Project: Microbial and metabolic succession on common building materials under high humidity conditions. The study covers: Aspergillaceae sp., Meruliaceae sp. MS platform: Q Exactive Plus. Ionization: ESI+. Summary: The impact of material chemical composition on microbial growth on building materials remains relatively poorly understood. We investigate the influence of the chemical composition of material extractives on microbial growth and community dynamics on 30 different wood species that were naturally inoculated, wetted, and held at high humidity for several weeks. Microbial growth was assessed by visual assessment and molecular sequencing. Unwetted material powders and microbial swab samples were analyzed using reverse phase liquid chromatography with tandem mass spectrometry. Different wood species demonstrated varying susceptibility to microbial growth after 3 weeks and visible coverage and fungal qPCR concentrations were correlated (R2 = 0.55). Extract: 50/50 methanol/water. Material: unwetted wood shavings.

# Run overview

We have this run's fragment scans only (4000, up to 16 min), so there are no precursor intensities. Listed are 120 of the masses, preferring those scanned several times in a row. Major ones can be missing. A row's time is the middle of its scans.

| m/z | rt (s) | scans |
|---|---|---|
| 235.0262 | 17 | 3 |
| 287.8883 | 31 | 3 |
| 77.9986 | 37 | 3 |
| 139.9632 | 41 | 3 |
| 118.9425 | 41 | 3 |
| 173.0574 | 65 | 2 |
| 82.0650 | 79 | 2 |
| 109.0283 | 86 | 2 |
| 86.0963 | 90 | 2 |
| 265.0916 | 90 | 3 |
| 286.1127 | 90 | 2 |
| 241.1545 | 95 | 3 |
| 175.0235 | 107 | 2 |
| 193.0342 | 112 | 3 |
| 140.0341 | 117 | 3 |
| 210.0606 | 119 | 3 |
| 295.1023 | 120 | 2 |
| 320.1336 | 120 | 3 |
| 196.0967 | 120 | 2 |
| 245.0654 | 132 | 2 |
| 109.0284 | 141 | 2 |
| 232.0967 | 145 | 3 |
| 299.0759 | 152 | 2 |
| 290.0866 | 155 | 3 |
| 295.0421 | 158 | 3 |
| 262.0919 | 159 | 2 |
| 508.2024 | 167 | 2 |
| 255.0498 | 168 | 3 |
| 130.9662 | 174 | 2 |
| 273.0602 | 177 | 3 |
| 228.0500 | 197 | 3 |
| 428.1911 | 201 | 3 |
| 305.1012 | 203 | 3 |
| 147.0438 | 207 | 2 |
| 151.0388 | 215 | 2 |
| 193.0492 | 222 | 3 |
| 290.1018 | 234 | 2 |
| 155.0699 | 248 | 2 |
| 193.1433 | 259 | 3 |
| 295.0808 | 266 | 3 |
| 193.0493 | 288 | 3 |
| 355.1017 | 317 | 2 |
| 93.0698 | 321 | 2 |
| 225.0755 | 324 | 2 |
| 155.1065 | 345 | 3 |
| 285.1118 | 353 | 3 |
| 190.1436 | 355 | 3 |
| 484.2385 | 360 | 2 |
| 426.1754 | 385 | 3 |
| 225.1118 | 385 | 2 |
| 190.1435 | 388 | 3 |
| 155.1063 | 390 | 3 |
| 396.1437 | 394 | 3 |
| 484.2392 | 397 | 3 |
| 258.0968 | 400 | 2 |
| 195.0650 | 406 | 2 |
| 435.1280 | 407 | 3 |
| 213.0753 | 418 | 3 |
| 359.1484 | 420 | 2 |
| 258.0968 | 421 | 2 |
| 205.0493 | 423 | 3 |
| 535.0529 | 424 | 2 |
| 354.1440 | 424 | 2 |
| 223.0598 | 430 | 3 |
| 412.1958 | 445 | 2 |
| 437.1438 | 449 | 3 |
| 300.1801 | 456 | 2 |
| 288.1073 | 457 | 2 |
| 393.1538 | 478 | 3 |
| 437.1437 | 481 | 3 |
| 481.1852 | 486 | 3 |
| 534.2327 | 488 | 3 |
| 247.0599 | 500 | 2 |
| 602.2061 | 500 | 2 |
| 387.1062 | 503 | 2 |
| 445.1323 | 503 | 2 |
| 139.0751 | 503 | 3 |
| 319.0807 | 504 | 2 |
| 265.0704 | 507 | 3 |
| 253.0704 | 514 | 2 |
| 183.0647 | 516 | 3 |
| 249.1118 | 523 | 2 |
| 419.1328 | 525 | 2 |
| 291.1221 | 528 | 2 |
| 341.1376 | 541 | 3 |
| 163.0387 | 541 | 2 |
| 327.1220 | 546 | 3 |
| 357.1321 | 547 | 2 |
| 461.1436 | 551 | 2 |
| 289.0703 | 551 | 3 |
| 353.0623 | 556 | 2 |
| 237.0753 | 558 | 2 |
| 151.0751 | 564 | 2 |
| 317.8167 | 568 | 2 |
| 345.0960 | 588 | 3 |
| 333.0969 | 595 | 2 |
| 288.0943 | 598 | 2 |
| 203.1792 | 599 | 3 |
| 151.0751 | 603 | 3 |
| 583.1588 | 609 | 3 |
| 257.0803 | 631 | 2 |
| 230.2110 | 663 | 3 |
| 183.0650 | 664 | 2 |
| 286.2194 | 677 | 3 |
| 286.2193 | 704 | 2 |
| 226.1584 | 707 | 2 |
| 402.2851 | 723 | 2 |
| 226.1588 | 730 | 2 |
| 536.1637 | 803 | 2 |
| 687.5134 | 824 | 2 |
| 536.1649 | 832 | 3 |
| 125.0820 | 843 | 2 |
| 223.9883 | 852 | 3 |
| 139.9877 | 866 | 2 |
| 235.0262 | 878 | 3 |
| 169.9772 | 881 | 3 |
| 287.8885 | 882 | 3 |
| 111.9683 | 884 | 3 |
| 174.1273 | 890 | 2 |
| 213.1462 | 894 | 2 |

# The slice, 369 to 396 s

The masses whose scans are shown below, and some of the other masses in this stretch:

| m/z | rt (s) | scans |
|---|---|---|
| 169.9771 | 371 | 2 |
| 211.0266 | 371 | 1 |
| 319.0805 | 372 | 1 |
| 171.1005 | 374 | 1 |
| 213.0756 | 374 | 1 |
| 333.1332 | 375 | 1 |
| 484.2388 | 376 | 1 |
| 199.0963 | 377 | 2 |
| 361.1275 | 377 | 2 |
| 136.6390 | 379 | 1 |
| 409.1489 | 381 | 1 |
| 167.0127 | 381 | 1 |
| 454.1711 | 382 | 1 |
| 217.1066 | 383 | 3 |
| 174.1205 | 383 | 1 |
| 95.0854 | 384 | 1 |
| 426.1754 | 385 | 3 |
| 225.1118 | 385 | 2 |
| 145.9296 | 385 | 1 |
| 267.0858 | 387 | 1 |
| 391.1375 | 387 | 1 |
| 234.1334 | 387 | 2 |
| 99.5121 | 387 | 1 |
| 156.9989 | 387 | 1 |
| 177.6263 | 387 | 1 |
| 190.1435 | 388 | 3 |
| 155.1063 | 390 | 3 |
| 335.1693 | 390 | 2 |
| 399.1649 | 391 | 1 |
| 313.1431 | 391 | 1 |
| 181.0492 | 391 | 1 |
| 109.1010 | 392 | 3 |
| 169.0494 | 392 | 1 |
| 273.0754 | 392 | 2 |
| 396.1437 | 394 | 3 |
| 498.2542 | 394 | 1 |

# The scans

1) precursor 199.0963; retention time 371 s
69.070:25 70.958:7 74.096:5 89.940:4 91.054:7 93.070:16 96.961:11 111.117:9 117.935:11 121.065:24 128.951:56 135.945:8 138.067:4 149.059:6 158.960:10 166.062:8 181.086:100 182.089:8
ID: Assigned ions: 181.086 C10H13O3+, 121.065 C8H9O+, 93.070 C7H9+, 69.070 C5H9+. Ion C10H15O4+, likely [M+H]+ of C10H14O4; structure open. Estimated probability 0.99. Class: Phenols.

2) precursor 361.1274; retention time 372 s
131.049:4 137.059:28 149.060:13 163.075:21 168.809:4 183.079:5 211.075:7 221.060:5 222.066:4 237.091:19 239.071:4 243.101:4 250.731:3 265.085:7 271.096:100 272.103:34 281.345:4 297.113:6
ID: Peaks explained: 271.096 C16H15O4+, 265.085 C17H13O3+, 237.091 C16H13O2+, 163.075 C10H11O2+, 149.060 C9H9O2+, 137.059 C8H9O2+. Ion C19H21O7+, likely [M+H]+ of C19H20O7; structure open. Estimated probability 0.72.

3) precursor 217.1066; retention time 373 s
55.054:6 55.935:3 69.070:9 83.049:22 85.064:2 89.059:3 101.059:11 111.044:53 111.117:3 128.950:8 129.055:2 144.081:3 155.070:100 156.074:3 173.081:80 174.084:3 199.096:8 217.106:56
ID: Fragment formulas: 173.081 C8H13O4+, 155.070 C8H11O3+, 111.044 C6H7O2+, 101.059 C5H9O2+, 83.049 C5H7O+, 69.070 C5H9+. The ion is C10H17O5+. Estimated probability 0.99.

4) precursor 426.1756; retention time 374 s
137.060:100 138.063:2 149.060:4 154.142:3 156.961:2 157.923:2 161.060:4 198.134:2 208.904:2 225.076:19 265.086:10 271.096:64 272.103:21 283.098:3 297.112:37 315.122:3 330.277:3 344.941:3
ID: Fragment formulas: 297.112 C18H17O4+, 137.060 C8H9O2+. Best ion formula, uncertain: C20H28NO9+. Estimated probability 0.68.

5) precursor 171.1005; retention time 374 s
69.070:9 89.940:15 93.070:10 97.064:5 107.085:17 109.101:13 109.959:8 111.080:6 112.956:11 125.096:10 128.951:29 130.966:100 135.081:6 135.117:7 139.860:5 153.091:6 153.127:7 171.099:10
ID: Neutral losses: CH2O2 + H2O to 107.085. By mass alone: 125.096 C8H13O+, 109.101 C8H13+, 107.085 C8H11+, 93.070 C7H9+, 69.070 C5H9+. No formula scored well. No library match.

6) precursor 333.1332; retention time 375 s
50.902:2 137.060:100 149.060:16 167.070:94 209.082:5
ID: Fragment formulas: 167.070 C9H11O3+, 149.060 C9H9O2+, 137.060 C8H9O2+. The ion is C18H21O6+. Estimated probability 1.00.

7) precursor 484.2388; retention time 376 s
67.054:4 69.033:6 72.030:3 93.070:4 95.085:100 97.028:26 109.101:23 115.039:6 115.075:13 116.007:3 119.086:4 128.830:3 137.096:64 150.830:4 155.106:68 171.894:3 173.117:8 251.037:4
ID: Assigned ions: 155.106 C9H15O2+, 137.096 C9H13O+, 97.028 C5H5O2+, 95.085 C7H11+. Ion C20H38NO12+, likely [M+NH4]+ of C20H34O12; structure open. Estimated probability 0.98. Class: Fatty Acyls.

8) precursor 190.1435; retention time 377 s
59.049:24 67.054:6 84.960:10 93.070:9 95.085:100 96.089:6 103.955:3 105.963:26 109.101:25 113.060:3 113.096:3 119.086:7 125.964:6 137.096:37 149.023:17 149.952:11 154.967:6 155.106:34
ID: Assigned product ions: 137.096 C9H13O+, 95.085 C7H11+. Ion C9H20NO3+, likely [M+NH4]+ of C9H16O3; structure open. Estimated probability 0.98.

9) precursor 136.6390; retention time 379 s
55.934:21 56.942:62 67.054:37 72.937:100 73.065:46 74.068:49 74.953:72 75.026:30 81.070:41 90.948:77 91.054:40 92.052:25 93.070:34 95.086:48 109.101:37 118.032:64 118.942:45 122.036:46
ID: No formula scored well. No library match.

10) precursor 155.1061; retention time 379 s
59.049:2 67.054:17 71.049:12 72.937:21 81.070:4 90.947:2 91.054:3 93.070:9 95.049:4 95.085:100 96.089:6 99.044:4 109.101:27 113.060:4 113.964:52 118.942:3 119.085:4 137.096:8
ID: Appears at about the same time as scan 8, and together they fit one molecule, C9H16O3, as [M+NH4]+ there and [M+H-H2O]+ here. That would make the ion C9H15O2+.
Candidates, with the chance of each:
5-pentyl-3H-furan-2-one, CCCCCC1=CCC(=O)O1 as [M+H]+: 5%
4-oxononanoic acid, CCCCCC(=O)CCC(=O)O as [M+H-H2O]+: 5%
something else: 90%

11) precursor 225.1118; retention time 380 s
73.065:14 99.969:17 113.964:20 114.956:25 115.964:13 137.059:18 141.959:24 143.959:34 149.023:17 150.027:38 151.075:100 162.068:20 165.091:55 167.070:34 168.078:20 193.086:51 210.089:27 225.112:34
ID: Peaks explained: 193.086 C11H13O3+, 165.091 C10H13O2+, 151.075 C9H11O2+. The ion is C12H17O4+. Estimated probability 0.99.

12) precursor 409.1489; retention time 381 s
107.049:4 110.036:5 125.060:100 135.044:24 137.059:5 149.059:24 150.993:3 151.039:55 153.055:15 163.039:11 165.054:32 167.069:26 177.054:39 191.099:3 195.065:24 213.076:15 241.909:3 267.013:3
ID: Fragment formulas: 195.065 C10H11O4+, 177.054 C10H9O3+, 167.069 C9H11O3+, 165.054 C9H9O3+, 151.039 C8H7O3+, 125.060 C7H9O2+. Ion C20H25O9+, likely [M+H]+ of C20H24O9; structure open. Estimated probability 0.87.
Candidates for C20H24O9 [M+H]+, with the chance of each:
COc1cc(C(=O)C(CO)Oc2ccc(C(O)C(O)CO)cc2OC)ccc1O (in silico): 8%
COc1cc(C(O)C(CO)Oc2c(OC)cc(C(=O)CO)cc2OC)ccc1O: 3%
something else: 89%

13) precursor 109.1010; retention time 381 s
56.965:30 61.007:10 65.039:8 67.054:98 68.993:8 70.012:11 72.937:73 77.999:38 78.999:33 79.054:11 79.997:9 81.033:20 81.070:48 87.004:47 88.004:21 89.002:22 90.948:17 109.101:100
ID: Neutral losses: C2H4 to 81.070, C3H6 to 67.054. Assigned ions: 81.070 C6H9+, 79.054 C6H7+, 67.054 C5H7+. Best ion formula, uncertain: C8H13+.

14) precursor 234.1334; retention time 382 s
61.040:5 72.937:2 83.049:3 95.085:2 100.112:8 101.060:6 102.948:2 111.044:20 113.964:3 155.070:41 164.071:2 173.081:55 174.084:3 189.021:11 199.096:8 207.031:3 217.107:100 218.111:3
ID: Assigned ions: 217.107 C10H17O5+, 173.081 C8H13O4+, 155.070 C8H11O3+. The ion is C10H20NO5+. Estimated probability 1.00.

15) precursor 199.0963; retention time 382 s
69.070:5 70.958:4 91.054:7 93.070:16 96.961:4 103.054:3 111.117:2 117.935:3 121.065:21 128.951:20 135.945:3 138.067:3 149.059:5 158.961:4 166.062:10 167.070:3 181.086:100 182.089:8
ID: Fragments: 181.086 C10H13O3+, 149.059 C9H9O2+, 121.065 C8H9O+, 93.070 C7H9+, 91.054 C7H7+, 69.070 C5H9+. Ion C10H15O4+, likely [M+H]+ of C10H14O4; structure open. Estimated probability 0.99. Class: Phenols.

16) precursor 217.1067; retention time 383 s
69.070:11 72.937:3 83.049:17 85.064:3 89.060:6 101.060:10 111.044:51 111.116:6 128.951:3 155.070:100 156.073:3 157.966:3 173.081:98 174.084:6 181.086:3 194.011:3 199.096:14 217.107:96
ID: Assigned product ions: 173.081 C8H13O4+, 155.070 C8H11O3+. The ion is C10H17O5+. Estimated probability 0.99.

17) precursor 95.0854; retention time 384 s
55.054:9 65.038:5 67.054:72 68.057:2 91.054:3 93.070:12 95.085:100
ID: Peaks explained: 67.054 C5H7+, 55.054 C4H7+. The ion is C7H11+. May be an in-source fragment. Estimated probability 1.00.

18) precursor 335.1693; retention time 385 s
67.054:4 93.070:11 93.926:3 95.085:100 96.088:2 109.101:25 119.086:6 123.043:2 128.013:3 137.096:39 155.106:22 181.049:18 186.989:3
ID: Peaks explained: 181.049 C9H9O4+, 155.106 C9H15O2+, 137.096 C9H13O+, 109.101 C8H13+, 95.085 C7H11+, 93.070 C7H9+. Ion C15H27O8+, likely [M+H]+ of C15H26O8; structure open. Estimated probability 0.73.

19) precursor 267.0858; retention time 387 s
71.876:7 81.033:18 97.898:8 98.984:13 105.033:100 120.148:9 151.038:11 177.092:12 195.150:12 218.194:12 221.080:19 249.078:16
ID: Assigned ions: 221.080 C12H13O4+, 105.033 C7H5O+. The ion is C13H15O6+. Estimated probability 0.94.
Candidates, with the chance of each:
O=C(OC1C2OCC(O2)C(O)C1O)c1ccccc1 as [M+H]+: 11%
vacciniin, O=C(OCC1OC(O)C(O)C(O)C1O)c1ccccc1 as [M+H-H2O]+: 8%
2,4,5-trihydroxy-6-(hydroxymethyl)oxan-3-yl benzoate, O=C(OC1C(O)OC(CO)C(O)C1O)c1ccccc1 as [M+H-H2O]+: 6%
Benzoyl-beta-D-glucoside, O=C(OC1OC(CO)C(O)C(O)C1O)c1ccccc1 as [M+H-H2O]+: 5%
something else: 70%

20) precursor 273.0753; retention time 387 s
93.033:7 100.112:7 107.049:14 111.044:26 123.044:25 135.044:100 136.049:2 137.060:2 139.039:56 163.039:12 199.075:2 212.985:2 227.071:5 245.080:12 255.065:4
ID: Assigned ions: 139.039 C7H7O3+, 135.044 C8H7O2+, 123.044 C7H7O2+, 111.044 C6H7O2+. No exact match. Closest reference: Dihydrodaidzein, O=C1c2ccc(O)cc2OCC1c1ccc(O)cc1 ([M+H]+ 257.0808), shifted by +15.9949 (+O). Ion C15H13O5+, neutral C15H12O5. The scaffold is a hypothesis.

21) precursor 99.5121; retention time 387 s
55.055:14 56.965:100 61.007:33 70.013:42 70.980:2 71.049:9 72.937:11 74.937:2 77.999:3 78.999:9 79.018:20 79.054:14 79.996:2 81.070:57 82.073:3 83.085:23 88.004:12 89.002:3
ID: No formula scored well. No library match.

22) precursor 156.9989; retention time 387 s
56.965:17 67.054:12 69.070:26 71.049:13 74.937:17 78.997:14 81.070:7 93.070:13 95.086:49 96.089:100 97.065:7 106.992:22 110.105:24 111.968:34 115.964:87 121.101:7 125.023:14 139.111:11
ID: No formula scored well. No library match.

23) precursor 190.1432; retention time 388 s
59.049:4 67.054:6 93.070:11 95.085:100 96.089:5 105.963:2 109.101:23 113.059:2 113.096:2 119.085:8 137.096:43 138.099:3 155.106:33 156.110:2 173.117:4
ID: The ion is C9H20NO3+. Estimated probability 1.00.

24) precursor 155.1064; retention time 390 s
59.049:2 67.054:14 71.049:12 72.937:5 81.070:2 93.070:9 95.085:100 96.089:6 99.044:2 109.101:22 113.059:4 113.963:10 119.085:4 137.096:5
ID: This mass peaks at the same time as that of scan 8, and together they fit one molecule, C9H16O3, as [M+NH4]+ there and [M+H-H2O]+ here. The ion is then C9H15O2+.

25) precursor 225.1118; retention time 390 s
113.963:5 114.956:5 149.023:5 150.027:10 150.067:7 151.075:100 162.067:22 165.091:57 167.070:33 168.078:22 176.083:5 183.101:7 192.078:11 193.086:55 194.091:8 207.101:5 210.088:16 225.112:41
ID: Fragment formulas: 193.086 C11H13O3+, 165.091 C10H13O2+, 151.075 C9H11O2+. The ion is C12H17O4+. Estimated probability 0.99.

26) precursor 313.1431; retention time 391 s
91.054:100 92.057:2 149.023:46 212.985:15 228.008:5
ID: Fragments: 149.023 C8H5O3+, 91.054 C7H7+. Benzyl butyl phthalate, CCCCOC(=O)c1ccccc1C(=O)OCc1ccccc1 or a close isomer (C19H20O4, [M+H]+). Estimated probability 0.97. Class: Benzene and substituted derivatives.
Candidates for C19H20O4 [M+H]+, with the chance of each:
Benzyl butyl phthalate, CCCCOC(=O)c1ccccc1C(=O)OCc1ccccc1: 48%
something else: 52%

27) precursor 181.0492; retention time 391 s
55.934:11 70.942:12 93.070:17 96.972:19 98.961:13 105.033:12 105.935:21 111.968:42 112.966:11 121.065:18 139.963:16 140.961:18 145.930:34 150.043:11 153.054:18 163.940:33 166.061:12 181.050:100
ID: Neutral losses: CO to 153.054. The ion is C9H9O4+. A better scan would help confirm this. Some main peaks are unassigned, so the spectrum may be mixed.

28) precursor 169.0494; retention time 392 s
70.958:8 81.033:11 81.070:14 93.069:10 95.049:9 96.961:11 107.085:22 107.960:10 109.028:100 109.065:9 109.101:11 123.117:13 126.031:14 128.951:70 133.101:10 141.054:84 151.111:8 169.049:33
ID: Assigned product ions: 141.054 C7H9O3+, 109.028 C6H5O2+, 81.070 C6H9+, 81.033 C5H5O+. Ion C8H9O4+, likely [M+H]+ of C8H8O4; structure open. Estimated probability 0.98.
Candidates for C8H8O4 [M+H]+, with the chance of each:
2,6-Dimethoxyquinone, COC1=CC(=O)C=C(OC)C1=O: 16%
2,5-Dimethoxy-1,4-benzoquinone, COC1=CC(=O)C(OC)=CC1=O: 10%
4,5-dimethoxycyclohexa-3,5-diene-1,2-dione, COC1=CC(=O)C(=O)C=C1OC: 4%
3,5-dimethoxycyclohexa-3,5-diene-1,2-dione, COC1=CC(=O)C(=O)C(OC)=C1: 4%
something else: 66%

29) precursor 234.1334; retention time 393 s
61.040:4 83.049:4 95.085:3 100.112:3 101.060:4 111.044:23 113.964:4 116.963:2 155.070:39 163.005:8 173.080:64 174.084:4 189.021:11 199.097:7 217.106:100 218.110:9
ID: Fragment formulas: 217.106 C10H17O5+, 173.080 C8H13O4+, 155.070 C8H11O3+. The ion is C10H20NO5+. Estimated probability 1.00.

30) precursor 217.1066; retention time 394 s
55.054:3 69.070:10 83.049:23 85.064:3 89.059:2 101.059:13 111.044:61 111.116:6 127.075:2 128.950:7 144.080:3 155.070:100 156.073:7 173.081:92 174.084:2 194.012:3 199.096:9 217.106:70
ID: Assigned ions: 173.081 C8H13O4+, 155.070 C8H11O3+. The ion is C10H17O5+. Estimated probability 0.99.

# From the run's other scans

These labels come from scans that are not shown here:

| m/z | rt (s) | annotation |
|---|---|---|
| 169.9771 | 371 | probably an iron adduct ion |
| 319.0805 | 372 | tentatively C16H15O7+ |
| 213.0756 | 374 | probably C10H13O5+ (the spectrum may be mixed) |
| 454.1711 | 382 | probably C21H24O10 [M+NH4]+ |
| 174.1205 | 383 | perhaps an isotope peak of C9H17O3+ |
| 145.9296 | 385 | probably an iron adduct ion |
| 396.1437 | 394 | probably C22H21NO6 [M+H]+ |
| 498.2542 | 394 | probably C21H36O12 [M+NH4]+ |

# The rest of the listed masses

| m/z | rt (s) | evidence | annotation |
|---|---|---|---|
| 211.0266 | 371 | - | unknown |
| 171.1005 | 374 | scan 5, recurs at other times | unknown (perhaps background, or a peak's tail) |
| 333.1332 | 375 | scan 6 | C18H21O6+ |
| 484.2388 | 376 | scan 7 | probably C20H34O12 [M+NH4]+ |
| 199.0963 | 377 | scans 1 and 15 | probably C10H14O4 [M+H]+ |
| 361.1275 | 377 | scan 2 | probably C19H20O7 [M+H]+ |
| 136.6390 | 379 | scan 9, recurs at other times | unknown (perhaps background, or a peak's tail) |
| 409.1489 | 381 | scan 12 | probably C20H24O9 [M+H]+ |
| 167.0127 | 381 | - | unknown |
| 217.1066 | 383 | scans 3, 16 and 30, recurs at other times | C10H17O5+ (perhaps background, or a peak's tail) |
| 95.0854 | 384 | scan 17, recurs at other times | C7H11+ (perhaps background, or a peak's tail) |
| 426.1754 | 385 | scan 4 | tentatively C20H28NO9+ |
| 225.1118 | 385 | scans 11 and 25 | C12H17O4+ |
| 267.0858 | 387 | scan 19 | C13H15O6+ |
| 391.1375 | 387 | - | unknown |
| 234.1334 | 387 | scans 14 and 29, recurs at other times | C10H20NO5+ (perhaps background, or a peak's tail) |
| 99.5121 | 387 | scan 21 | unknown |
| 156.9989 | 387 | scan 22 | unknown |
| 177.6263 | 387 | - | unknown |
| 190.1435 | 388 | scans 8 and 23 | probably C9H16O3 [M+NH4]+ |
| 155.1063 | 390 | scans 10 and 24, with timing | probably [M+H-H2O]+ of the molecule that gives 190.1435 (C9H16O3) |
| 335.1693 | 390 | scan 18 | probably C15H26O8 [M+H]+ |
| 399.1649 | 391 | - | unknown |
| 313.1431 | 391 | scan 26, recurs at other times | Benzyl butyl phthalate or an isomer, C19H20O4 [M+H]+, usually a lab contaminant (perhaps background, or a peak's tail) |
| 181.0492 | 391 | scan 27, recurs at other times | probably C9H9O4+ (the spectrum may be mixed) (perhaps background, or a peak's tail) |
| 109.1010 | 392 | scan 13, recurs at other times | tentatively C8H13+ (perhaps background, or a peak's tail) |
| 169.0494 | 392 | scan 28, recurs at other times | probably C8H8O4 [M+H]+ (perhaps background, or a peak's tail) |
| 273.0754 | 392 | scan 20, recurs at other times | probably C15H12O5 [M+H]+ (perhaps background, or a peak's tail) |

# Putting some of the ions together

- At 388 s, 2 masses probably come from one molecule, C9H16O3: 190.1435 [M+NH4]+ and 155.1063 [M+H-H2O]+.